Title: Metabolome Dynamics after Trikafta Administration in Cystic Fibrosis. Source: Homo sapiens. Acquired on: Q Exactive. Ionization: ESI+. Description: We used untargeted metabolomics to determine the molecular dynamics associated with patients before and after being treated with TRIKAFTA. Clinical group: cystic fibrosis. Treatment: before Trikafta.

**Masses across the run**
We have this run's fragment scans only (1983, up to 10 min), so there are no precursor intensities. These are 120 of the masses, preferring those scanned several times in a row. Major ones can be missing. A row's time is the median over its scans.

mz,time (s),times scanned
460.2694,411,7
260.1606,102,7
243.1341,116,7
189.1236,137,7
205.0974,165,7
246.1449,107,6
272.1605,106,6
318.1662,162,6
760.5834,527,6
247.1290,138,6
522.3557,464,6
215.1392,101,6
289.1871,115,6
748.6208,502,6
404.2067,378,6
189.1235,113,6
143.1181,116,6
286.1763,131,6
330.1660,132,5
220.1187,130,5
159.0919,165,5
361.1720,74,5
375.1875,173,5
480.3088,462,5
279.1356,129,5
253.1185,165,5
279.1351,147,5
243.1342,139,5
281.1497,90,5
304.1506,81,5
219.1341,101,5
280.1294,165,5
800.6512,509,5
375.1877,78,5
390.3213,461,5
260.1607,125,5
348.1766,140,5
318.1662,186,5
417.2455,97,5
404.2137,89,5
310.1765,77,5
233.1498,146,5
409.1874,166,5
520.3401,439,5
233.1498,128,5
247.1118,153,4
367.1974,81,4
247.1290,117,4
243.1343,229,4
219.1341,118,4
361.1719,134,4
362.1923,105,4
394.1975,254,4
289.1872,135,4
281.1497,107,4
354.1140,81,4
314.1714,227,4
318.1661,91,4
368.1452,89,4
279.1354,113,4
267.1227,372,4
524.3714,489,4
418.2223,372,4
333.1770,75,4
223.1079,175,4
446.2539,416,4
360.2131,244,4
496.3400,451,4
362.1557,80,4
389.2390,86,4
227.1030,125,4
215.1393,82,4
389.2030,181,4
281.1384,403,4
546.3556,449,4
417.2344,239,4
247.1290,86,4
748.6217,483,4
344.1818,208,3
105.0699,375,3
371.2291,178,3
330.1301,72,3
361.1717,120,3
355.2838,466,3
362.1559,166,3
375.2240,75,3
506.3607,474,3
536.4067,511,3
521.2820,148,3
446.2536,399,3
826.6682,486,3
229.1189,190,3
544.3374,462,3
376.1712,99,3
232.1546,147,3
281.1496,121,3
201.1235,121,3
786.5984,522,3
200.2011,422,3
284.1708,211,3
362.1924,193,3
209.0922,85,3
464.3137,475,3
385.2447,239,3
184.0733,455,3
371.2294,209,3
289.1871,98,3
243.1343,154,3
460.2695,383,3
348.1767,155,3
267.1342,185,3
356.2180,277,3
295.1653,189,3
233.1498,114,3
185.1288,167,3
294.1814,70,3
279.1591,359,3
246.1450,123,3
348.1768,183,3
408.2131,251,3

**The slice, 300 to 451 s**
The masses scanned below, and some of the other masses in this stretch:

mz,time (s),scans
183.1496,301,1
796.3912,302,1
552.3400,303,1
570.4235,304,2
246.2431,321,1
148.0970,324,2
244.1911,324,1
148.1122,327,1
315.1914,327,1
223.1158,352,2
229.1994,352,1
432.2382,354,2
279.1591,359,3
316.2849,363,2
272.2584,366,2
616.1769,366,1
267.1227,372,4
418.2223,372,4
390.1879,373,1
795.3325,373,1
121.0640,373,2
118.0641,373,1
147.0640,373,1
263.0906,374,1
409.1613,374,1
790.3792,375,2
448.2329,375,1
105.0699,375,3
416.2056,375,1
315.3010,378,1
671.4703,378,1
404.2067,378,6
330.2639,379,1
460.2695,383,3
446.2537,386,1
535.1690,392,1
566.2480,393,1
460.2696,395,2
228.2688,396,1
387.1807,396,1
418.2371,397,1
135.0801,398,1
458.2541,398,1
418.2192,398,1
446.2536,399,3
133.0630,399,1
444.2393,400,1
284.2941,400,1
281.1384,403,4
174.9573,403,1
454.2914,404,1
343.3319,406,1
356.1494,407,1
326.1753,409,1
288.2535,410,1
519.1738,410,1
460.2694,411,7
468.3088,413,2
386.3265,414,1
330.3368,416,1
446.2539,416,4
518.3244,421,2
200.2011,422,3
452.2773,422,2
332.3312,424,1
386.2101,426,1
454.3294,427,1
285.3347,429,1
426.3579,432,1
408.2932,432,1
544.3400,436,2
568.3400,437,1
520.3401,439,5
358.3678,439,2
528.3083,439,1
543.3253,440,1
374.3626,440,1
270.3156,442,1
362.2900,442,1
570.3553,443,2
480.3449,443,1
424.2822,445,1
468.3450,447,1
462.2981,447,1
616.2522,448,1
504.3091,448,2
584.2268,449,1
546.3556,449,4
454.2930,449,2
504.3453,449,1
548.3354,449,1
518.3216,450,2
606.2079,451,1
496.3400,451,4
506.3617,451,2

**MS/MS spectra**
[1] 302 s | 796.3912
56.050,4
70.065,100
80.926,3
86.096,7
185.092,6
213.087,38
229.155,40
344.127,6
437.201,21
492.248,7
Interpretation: By mass alone: 86.096 C5H12N+, 70.065 C4H8N+. Formula: undetermined. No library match.

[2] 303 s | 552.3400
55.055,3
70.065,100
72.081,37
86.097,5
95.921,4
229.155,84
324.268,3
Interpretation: Likely formula C27H45N5O7 ([M+H]+, ion C27H46N5O7+). (p = 0.90).
Peak formulas, by exact mass: 70.065: C4H8N+; 72.081: C4H10N+; 86.097: C5H12N+; 229.155: C11H21N2O3+

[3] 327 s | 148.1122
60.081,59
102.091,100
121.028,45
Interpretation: Best ion formula, uncertain: C10H14N+.

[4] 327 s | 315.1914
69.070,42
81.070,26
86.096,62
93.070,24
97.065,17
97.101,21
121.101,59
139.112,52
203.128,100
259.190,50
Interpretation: Ranked ion formulas (unconfirmed): C15H27N2O5+ 0.78. If right, neutral C15H26N2O5, [M+H]+. Assuming C15H27N2O5+: assigned product ions: 259.190 C14H27O4+, 203.128 C10H19O4+, 139.112 C9H15O+, 121.101 C9H13+, 97.101 C7H13+, 97.065 C6H9O+, 93.070 C7H9+, 86.096 C5H12N+, 81.070 C6H9+, 69.070 C5H9+. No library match.

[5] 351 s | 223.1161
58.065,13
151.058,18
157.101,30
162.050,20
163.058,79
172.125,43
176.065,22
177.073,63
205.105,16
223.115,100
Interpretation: Likely formula C13H18OS ([M+H]+, ion C13H19OS+). (p = 0.89). Class: Thiophenols.
Peak formulas, by exact mass: 151.058: C9H11S+ (C4H8O lost); 157.101: C12H13+; 162.050: C10H10S+•; 163.058: C10H11S+ (C3H8O lost); 172.125: C13H16+•; 176.065: C11H12S+•; 177.073: C11H13S+ (C2H6O lost); 205.105: C13H17S+ (H2O lost); 223.115: C13H19OS+ (precursor)

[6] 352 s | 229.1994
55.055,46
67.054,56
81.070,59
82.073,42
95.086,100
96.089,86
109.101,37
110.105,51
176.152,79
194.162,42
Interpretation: Mass differences fit H2O + NH3 to 194.162. By mass alone: 55.055 C4H7+. Formula: undetermined. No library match.

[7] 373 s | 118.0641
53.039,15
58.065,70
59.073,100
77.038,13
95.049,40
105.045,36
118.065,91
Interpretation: By mass alone: 77.038 C6H5+, 53.039 C4H5+. Formula: undetermined. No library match.

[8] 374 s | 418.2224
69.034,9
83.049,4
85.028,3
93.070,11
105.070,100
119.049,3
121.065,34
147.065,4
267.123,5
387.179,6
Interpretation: The ion is best explained as C23H32NO6+.
Peak formulas, by exact mass: 69.034: C4H5O+; 93.070: C7H9+; 105.070: C8H9+; 121.065: C8H9O+; 147.065: C6H11O4+; 267.123: C14H19O5+; 387.179: C22H27O6+ (CH5N lost)

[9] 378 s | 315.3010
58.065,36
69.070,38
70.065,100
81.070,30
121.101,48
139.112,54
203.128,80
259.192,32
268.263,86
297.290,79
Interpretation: Likely formula C18H38N2O2 ([M+H]+, ion C18H39N2O2+). A better scan would help confirm this. (p = 0.84).
Peak formulas, by exact mass: 58.065: C3H8N+; 69.070: C5H9+; 70.065: C4H8N+; 81.070: C6H9+; 121.101: C9H13+; 139.112: C9H15O+; 268.263: C17H34NO+ (CH5NO lost); 297.290: C18H37N2O+ (H2O lost)

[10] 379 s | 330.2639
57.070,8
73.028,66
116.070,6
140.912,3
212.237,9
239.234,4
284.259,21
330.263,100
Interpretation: Composition C18H36NO4+; not identified further. (p = 0.99).
Peak formulas, by exact mass: 57.070: C4H9+; 73.028: C3H5O2+; 116.070: C5H10NO2+; 212.237: C14H30N+; 284.259: C17H34NO2+ (CH2O2 lost); 330.263: C18H36NO4+ (precursor)

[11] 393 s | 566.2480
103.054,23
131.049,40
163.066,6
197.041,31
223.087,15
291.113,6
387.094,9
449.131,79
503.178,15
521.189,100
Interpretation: Likely formula C28H34F3N3O6 ([M+H]+, ion C28H35F3N3O6+). (p = 0.94).
Peak formulas, by exact mass: 103.054: C8H7+; 131.049: C9H7O+; 163.066: C9H8FN2+; 197.041: C10H7F2O2+; 449.131: C22H20F3N2O5+; 503.178: C26H26F3N2O5+; 521.189: C26H28F3N2O6+ (C2H7N lost)

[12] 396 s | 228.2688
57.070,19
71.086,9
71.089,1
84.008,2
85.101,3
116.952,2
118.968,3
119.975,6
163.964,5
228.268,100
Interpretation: Composition C15H34N+; not identified further. (p = 1.00). Class: Organonitrogen compounds.
Peak formulas, by exact mass: 57.070: C4H9+; 71.086: C5H11+; 85.101: C6H13+; 228.268: C15H34N+ (precursor)

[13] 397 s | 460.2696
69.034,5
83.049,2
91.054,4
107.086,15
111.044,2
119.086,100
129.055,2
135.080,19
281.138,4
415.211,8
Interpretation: Level 4: C26H38NO6+.
Peak formulas, by exact mass: 69.034: C4H5O+; 107.086: C8H11+; 119.086: C9H11+; 135.080: C9H11O+; 415.211: C24H31O6+ (C2H7N lost)

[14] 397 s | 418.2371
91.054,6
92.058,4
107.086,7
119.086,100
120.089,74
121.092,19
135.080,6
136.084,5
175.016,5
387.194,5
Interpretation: By mass alone: 135.080 C9H11O+, 119.086 C9H11+, 107.086 C8H11+, 91.054 C7H7+. Formula: undetermined. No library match.

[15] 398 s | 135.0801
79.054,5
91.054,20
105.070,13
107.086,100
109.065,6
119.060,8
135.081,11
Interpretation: Composition C9H11O+; not identified further. (p = 1.00). Class: Benzene and substituted derivatives. May be an in-source fragment.
Peak formulas, by exact mass: 79.054: C6H7+ (C3H4O lost); 91.054: C7H7+ (C2H4O lost); 105.070: C8H9+ (CH2O lost); 107.086: C8H11+ (CO lost); 109.065: C7H9O+ (C2H2 lost); 135.081: C9H11O+ (precursor)

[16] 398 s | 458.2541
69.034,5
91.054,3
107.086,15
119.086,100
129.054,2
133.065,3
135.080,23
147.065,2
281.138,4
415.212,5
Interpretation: Best ion formula, uncertain: C26H36NO6+. This ion alone may not settle the call. (p = 0.65).
Peak formulas, by exact mass: 69.034: C4H5O+; 107.086: C8H11+; 119.086: C9H11+; 135.080: C9H11O+; 281.138: C15H21O5+; 415.212: C24H31O6+ (C2H5N lost)

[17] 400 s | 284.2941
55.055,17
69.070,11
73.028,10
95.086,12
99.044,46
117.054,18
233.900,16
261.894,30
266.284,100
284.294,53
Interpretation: Tentatively the lipid SPB 18:1;O (C18H37NO, [M+H]+). (p = 0.58).
Peak formulas, by exact mass: 55.055: C4H7+; 69.070: C5H9+; 95.086: C7H11+; 266.284: C18H36N+ (H2O lost); 284.294: C18H38NO+ (precursor)

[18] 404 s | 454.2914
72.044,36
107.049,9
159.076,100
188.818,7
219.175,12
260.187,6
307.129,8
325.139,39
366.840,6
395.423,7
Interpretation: Likely formula C23H36N2O6 ([M+NH4]+, ion C23H40N3O6+). (p = 0.93). Class: Carboxylic acids and derivatives.
Ranked candidates for C23H36N2O6 [M+NH4]+: CC(C)(C)c1cc(CCC(=O)OCCNC(=O)C(=O)NCCO)cc(C(C)(C)C)c1O (in silico), p=23%; other, p=77%
Peak formulas, by exact mass: 72.044: C3H6NO+; 107.049: C7H7O+; 159.076: C6H11N2O3+; 219.175: C15H23O+; 325.139: C15H21N2O6+

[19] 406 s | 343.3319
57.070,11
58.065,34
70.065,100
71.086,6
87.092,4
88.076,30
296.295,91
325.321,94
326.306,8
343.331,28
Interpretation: Likely formula C20H42N2O2 ([M+H]+, ion C20H43N2O2+). (p = 0.95).
Peak formulas, by exact mass: 57.070: C4H9+; 58.065: C3H8N+; 70.065: C4H8N+; 71.086: C5H11+; 88.076: C4H10NO+; 296.295: C19H38NO+ (CH5NO lost); 325.321: C20H41N2O+ (H2O lost); 326.306: C20H40NO2+ (NH3 lost); 343.331: C20H43N2O2+ (precursor)

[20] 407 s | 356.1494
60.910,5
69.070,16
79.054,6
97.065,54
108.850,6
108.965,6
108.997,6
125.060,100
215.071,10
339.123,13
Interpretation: Best ion formula, uncertain: C20H22NO5+. This ion alone may not settle the call. (p = 0.61).
Peak formulas, by exact mass: 69.070: C5H9+; 79.054: C6H7+; 97.065: C6H9O+; 125.060: C7H9O2+; 215.071: C13H11O3+; 339.123: C20H19O5+ (NH3 lost)

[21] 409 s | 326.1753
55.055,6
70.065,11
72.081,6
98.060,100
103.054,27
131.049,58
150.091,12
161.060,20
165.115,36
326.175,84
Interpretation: Composition C20H24NO3+; not identified further. (p = 1.00). Class: Benzodioxoles.
Peak formulas, by exact mass: 55.055: C4H7+; 70.065: C4H8N+; 72.081: C4H10N+; 98.060: C5H8NO+; 103.054: C8H7+; 131.049: C9H7O+; 150.091: C9H12NO+; 161.060: C10H9O2+; 165.115: C10H15NO+•; 326.175: C20H24NO3+ (precursor)

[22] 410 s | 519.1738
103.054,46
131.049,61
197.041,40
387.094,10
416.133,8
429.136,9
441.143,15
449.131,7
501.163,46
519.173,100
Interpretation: [M+H]+, C26H25F3N2O6, CC1(C)c2cc3cc(NC(=O)C4(c5ccc6c(c5)OC(F)(F)O6)CC4)c(F)cc3n2CC(CO)OC1O, Tezacaftor metabolite M1 [level 2].
Peak formulas, by exact mass: 103.054: C8H7+; 131.049: C9H7O+; 197.041: C10H7F2O2+ (piece *C1(c2ccc3c(c2)OC(F)(F)O3)CC1); 429.136: C26H20FNO4+•; 441.143: C24H20F3N2O3+ (C2H6O3 lost); 501.163: C26H24F3N2O5+ (H2O lost); 519.173: C26H26F3N2O6+ (precursor)

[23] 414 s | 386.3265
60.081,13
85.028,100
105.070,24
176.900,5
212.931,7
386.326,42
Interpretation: Composition C22H44NO4+; not identified further. (p = 0.94). Class: Fatty Acyls.
Peak formulas, by exact mass: 60.081: C3H10N+; 85.028: C4H5O2+; 105.070: C8H9+; 386.326: C22H44NO4+ (precursor)

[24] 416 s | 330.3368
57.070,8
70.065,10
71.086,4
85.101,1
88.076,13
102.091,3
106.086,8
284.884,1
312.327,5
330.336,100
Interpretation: Composition C20H44NO2+; not identified further. (p = 1.00).
Peak formulas, by exact mass: 57.070: C4H9+; 71.086: C5H11+; 85.101: C6H13+; 312.327: C20H42NO+ (H2O lost); 330.336: C20H44NO2+ (precursor)

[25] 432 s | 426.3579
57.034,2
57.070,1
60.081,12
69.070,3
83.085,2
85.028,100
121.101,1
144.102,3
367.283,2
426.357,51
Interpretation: Composition C25H48NO4+; not identified further. (p = 1.00). Class: Fatty Acyls.
Peak formulas, by exact mass: 60.081: C3H10N+; 85.028: C4H5O2+; 426.357: C25H48NO4+ (precursor)

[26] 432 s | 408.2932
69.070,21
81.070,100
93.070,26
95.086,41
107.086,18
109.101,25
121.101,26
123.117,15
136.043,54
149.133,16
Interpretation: Likely formula C24H41NO2S ([M+H]+, ion C24H42NO2S+). (p = 0.98). Class: Prenol lipids.
Ranked candidates for C24H41NO2S [M+H]+: COC(=O)C(N)CSCC=C(C)CCC=C(C)CCC=C(C)CCC=C(C)C, p=37%; COC(=O)C(CS)NCC=C(C)CCC=C(C)CCC=C(C)CCC=C(C)C, p=4%; COC(=O)C(N)CSC(C=C(C)CCC=C(C)C)CC=C(C)CCC=C(C)C, p=3%; other, p=56%
Peak formulas, by exact mass: 69.070: C5H9+; 81.070: C6H9+; 93.070: C7H9+; 95.086: C7H11+; 107.086: C8H11+; 109.101: C8H13+; 121.101: C9H13+; 123.117: C9H15+; 136.043: C4H10NO2S+; 149.133: C11H17+

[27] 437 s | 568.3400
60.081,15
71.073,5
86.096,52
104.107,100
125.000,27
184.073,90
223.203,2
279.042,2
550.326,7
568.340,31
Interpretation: lysophosphatidylcholine; LPC 22:6; C30H50NO7P; [M+H]+. The chain is known only by its carbons and double bonds.
Peak formulas, by exact mass: 60.081: C3H10N+; 86.096: C5H12N+; 104.107: C5H14NO+; 125.000: C2H6O4P+; 184.073: C5H15NO4P+; 568.340: C30H51NO7P+ (precursor)

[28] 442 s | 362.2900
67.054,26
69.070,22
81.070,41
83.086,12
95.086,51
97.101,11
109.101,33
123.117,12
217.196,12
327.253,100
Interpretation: Composition C19H40NO5+; not identified further. (p = 0.99).
Peak formulas, by exact mass: 67.054: C5H7+; 69.070: C5H9+; 81.070: C6H9+; 83.086: C6H11+; 95.086: C7H11+; 97.101: C7H13+; 109.101: C8H13+; 123.117: C9H15+; 217.196: C16H25+; 327.253: C19H35O4+ (H2O + NH3 lost)

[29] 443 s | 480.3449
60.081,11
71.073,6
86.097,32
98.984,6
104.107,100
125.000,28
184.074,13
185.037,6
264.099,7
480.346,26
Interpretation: Composition C24H51NO6P+; not identified further. (p = 1.00). Class: Glycerophospholipids.
Peak formulas, by exact mass: 60.081: C3H10N+; 86.097: C5H12N+; 98.984: H4O4P+; 104.107: C5H14NO+; 125.000: C2H6O4P+; 184.074: C5H15NO4P+; 185.037: C8H10O3P+; 264.099: C10H19NO5P+; 480.346: C24H51NO6P+ (precursor)

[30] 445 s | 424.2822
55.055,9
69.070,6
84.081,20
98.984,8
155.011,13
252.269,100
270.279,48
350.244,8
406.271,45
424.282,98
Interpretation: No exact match. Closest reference: LPE O-16:1 ([M+H]+ 438.2979), shifted by -14.0157 (-CH2). 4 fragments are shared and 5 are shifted. That gives C20H42NO6P ([M+H]+). Most simply one CH2 fewer (demethylated form or lower homolog), position undetermined. The scaffold is a hypothesis.
Peak formulas, by exact mass: 69.070: C5H9+; 84.081: C5H10N+; 98.984: H4O4P+; 155.011: C3H8O5P+; 252.269: C17H34N+; 270.279: C17H36NO+; 406.271: C20H41NO5P+ (H2O lost); 424.282: C20H43NO6P+ (precursor)

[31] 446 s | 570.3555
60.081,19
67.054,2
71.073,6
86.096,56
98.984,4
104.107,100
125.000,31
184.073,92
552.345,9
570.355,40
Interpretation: LPC 22:5, C30H52NO7P, [M+H]+; lysophosphatidylcholine by its class-specific fragments.
Peak formulas, by exact mass: 60.081: C3H10N+; 86.096: C5H12N+; 98.984: H4O4P+; 104.107: C5H14NO+; 125.000: C2H6O4P+; 184.073: C5H15NO4P+; 552.345: C30H51NO6P+ (H2O lost); 570.355: C30H53NO7P+ (precursor)

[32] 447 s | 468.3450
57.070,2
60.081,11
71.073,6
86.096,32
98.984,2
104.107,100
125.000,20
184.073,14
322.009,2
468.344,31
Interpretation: Composition C23H51NO6P+; not identified further. (p = 1.00). Class: Glycerophospholipids. May be an in-source fragment.
Peak formulas, by exact mass: 60.081: C3H10N+; 86.096: C5H12N+; 104.107: C5H14NO+; 125.000: C2H6O4P+; 184.073: C5H15NO4P+; 468.344: C23H51NO6P+ (precursor)

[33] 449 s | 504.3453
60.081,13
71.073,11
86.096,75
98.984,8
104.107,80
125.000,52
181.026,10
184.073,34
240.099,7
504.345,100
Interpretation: Likely formula C26H50NO6P ([M+H]+, ion C26H51NO6P+). (p = 0.93). Class: Glycerophospholipids.
Peak formulas, by exact mass: 60.081: C3H10N+; 86.096: C5H12N+; 98.984: H4O4P+; 104.107: C5H14NO+; 125.000: C2H6O4P+; 181.026: C5H10O5P+; 184.073: C5H15NO4P+; 240.099: C8H19NO5P+; 504.345: C26H51NO6P+ (precursor)

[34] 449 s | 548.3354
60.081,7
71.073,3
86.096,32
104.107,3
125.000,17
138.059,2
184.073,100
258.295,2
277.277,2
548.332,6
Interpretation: Composition C27H51NO8P+; not identified further. (p = 0.94).
Peak formulas, by exact mass: 60.081: C3H10N+; 86.096: C5H12N+; 125.000: C2H6O4P+; 184.073: C5H15NO4P+; 548.332: C27H51NO8P+ (precursor)

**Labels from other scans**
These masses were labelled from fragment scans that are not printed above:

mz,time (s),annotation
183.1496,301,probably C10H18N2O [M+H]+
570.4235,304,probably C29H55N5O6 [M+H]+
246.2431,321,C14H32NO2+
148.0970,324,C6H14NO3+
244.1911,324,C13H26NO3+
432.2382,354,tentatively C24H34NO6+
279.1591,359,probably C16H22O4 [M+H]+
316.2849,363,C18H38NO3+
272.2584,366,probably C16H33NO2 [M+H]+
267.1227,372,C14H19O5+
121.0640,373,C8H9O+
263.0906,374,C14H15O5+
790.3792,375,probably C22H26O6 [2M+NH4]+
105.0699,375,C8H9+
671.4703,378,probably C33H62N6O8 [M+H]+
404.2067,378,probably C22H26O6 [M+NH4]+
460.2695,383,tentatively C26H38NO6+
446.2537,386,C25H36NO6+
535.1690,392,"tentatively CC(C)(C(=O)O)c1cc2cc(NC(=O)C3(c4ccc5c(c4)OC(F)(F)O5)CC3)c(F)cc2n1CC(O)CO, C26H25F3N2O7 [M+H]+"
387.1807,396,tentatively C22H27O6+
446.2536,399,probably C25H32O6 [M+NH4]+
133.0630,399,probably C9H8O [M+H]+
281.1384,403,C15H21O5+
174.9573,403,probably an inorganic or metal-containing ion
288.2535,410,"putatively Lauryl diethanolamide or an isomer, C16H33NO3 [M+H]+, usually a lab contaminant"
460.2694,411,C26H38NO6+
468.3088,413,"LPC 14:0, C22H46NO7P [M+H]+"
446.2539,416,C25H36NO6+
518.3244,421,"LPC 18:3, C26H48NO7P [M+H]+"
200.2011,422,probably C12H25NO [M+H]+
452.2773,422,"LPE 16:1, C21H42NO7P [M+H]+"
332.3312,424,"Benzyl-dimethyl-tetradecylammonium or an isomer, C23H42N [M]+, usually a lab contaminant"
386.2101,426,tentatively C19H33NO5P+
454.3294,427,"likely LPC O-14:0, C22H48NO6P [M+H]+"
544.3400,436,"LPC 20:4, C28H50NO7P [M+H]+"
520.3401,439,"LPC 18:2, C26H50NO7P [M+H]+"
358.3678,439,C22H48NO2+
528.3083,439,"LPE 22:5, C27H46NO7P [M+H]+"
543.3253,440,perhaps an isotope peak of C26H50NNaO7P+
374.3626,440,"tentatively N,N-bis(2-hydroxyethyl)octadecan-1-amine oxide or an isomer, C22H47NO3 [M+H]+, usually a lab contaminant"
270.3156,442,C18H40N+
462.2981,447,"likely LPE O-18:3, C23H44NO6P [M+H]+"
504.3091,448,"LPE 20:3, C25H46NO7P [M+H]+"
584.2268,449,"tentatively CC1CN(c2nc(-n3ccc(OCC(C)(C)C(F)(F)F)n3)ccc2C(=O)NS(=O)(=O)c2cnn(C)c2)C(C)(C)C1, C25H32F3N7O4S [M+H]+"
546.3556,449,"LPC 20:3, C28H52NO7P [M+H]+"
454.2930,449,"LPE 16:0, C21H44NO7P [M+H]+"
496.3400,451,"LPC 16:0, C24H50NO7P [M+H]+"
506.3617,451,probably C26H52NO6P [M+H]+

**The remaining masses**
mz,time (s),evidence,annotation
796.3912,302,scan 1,no label
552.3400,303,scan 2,probably C27H45N5O7 [M+H]+
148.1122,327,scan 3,tentatively C10H14N+
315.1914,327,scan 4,no label
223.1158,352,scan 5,probably C13H18OS [M+H]+
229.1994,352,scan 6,no label
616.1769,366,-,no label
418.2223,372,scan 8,C23H32NO6+
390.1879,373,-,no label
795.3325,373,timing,probably [2M+Na]+ of the molecule that gives 404.2067 (C22H26O6)
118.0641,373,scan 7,no label
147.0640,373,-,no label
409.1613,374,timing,probably [M+Na]+ of the molecule that gives 404.2067 (C22H26O6)
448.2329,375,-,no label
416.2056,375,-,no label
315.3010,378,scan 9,probably C18H38N2O2 [M+H]+
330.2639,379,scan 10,C18H36NO4+
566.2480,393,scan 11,probably C28H34F3N3O6 [M+H]+
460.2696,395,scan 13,C26H38NO6+
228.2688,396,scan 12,C15H34N+
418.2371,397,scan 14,no label
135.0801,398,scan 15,C9H11O+
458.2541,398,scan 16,tentatively C26H36NO6+
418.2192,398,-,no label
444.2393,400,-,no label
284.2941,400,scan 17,"tentatively SPB 18:1;O, C18H37NO [M+H]+"
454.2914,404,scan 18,probably C23H36N2O6 [M+NH4]+
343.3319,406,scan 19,probably C20H42N2O2 [M+H]+
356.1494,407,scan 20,tentatively C20H22NO5+
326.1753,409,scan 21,C20H24NO3+
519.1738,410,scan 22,"putatively Tezacaftor metabolite M1, C26H25F3N2O6 [M+H]+"
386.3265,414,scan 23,C22H44NO4+
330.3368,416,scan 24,C20H44NO2+
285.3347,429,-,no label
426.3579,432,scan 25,C25H48NO4+
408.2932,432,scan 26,probably C24H41NO2S [M+H]+
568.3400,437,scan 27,"LPC 22:6, C30H50NO7P [M+H]+"
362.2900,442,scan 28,C19H40NO5+
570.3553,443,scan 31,"LPC 22:5, C30H52NO7P [M+H]+"
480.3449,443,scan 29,C24H51NO6P+
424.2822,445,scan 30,probably C20H42NO6P [M+H]+
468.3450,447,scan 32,C23H51NO6P+
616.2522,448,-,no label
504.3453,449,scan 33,probably C26H50NO6P [M+H]+
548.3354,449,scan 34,C27H51NO8P+
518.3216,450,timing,probably [M+Na]+ of the molecule that gives 496.3400 (LPC 16:0)
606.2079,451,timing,probably [M+Na]+ of the molecule that gives 584.2268 (C25H32F3N7O4S)

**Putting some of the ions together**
- At 378 s, 3 masses probably come from one molecule, C22H26O6: 404.2067 [M+NH4]+, 409.1613 [M+Na]+ and 795.3325 [2M+Na]+.
- At 449 s, 2 masses probably come from one molecule, tentatively CC1CN(c2nc(-n3ccc(OCC(C)(C)C(F)(F)F)n3)ccc2C(=O)NS(=O)(=O)c2cnn(C)c2)C(C)(C)C1 (C25H32F3N7O4S): 584.2268 [M+H]+ and 606.2079 [M+Na]+.
- At 451 s, 2 masses probably come from one molecule, LPC 16:0 (C24H50NO7P): 496.3400 [M+H]+ and 518.3216 [M+Na]+.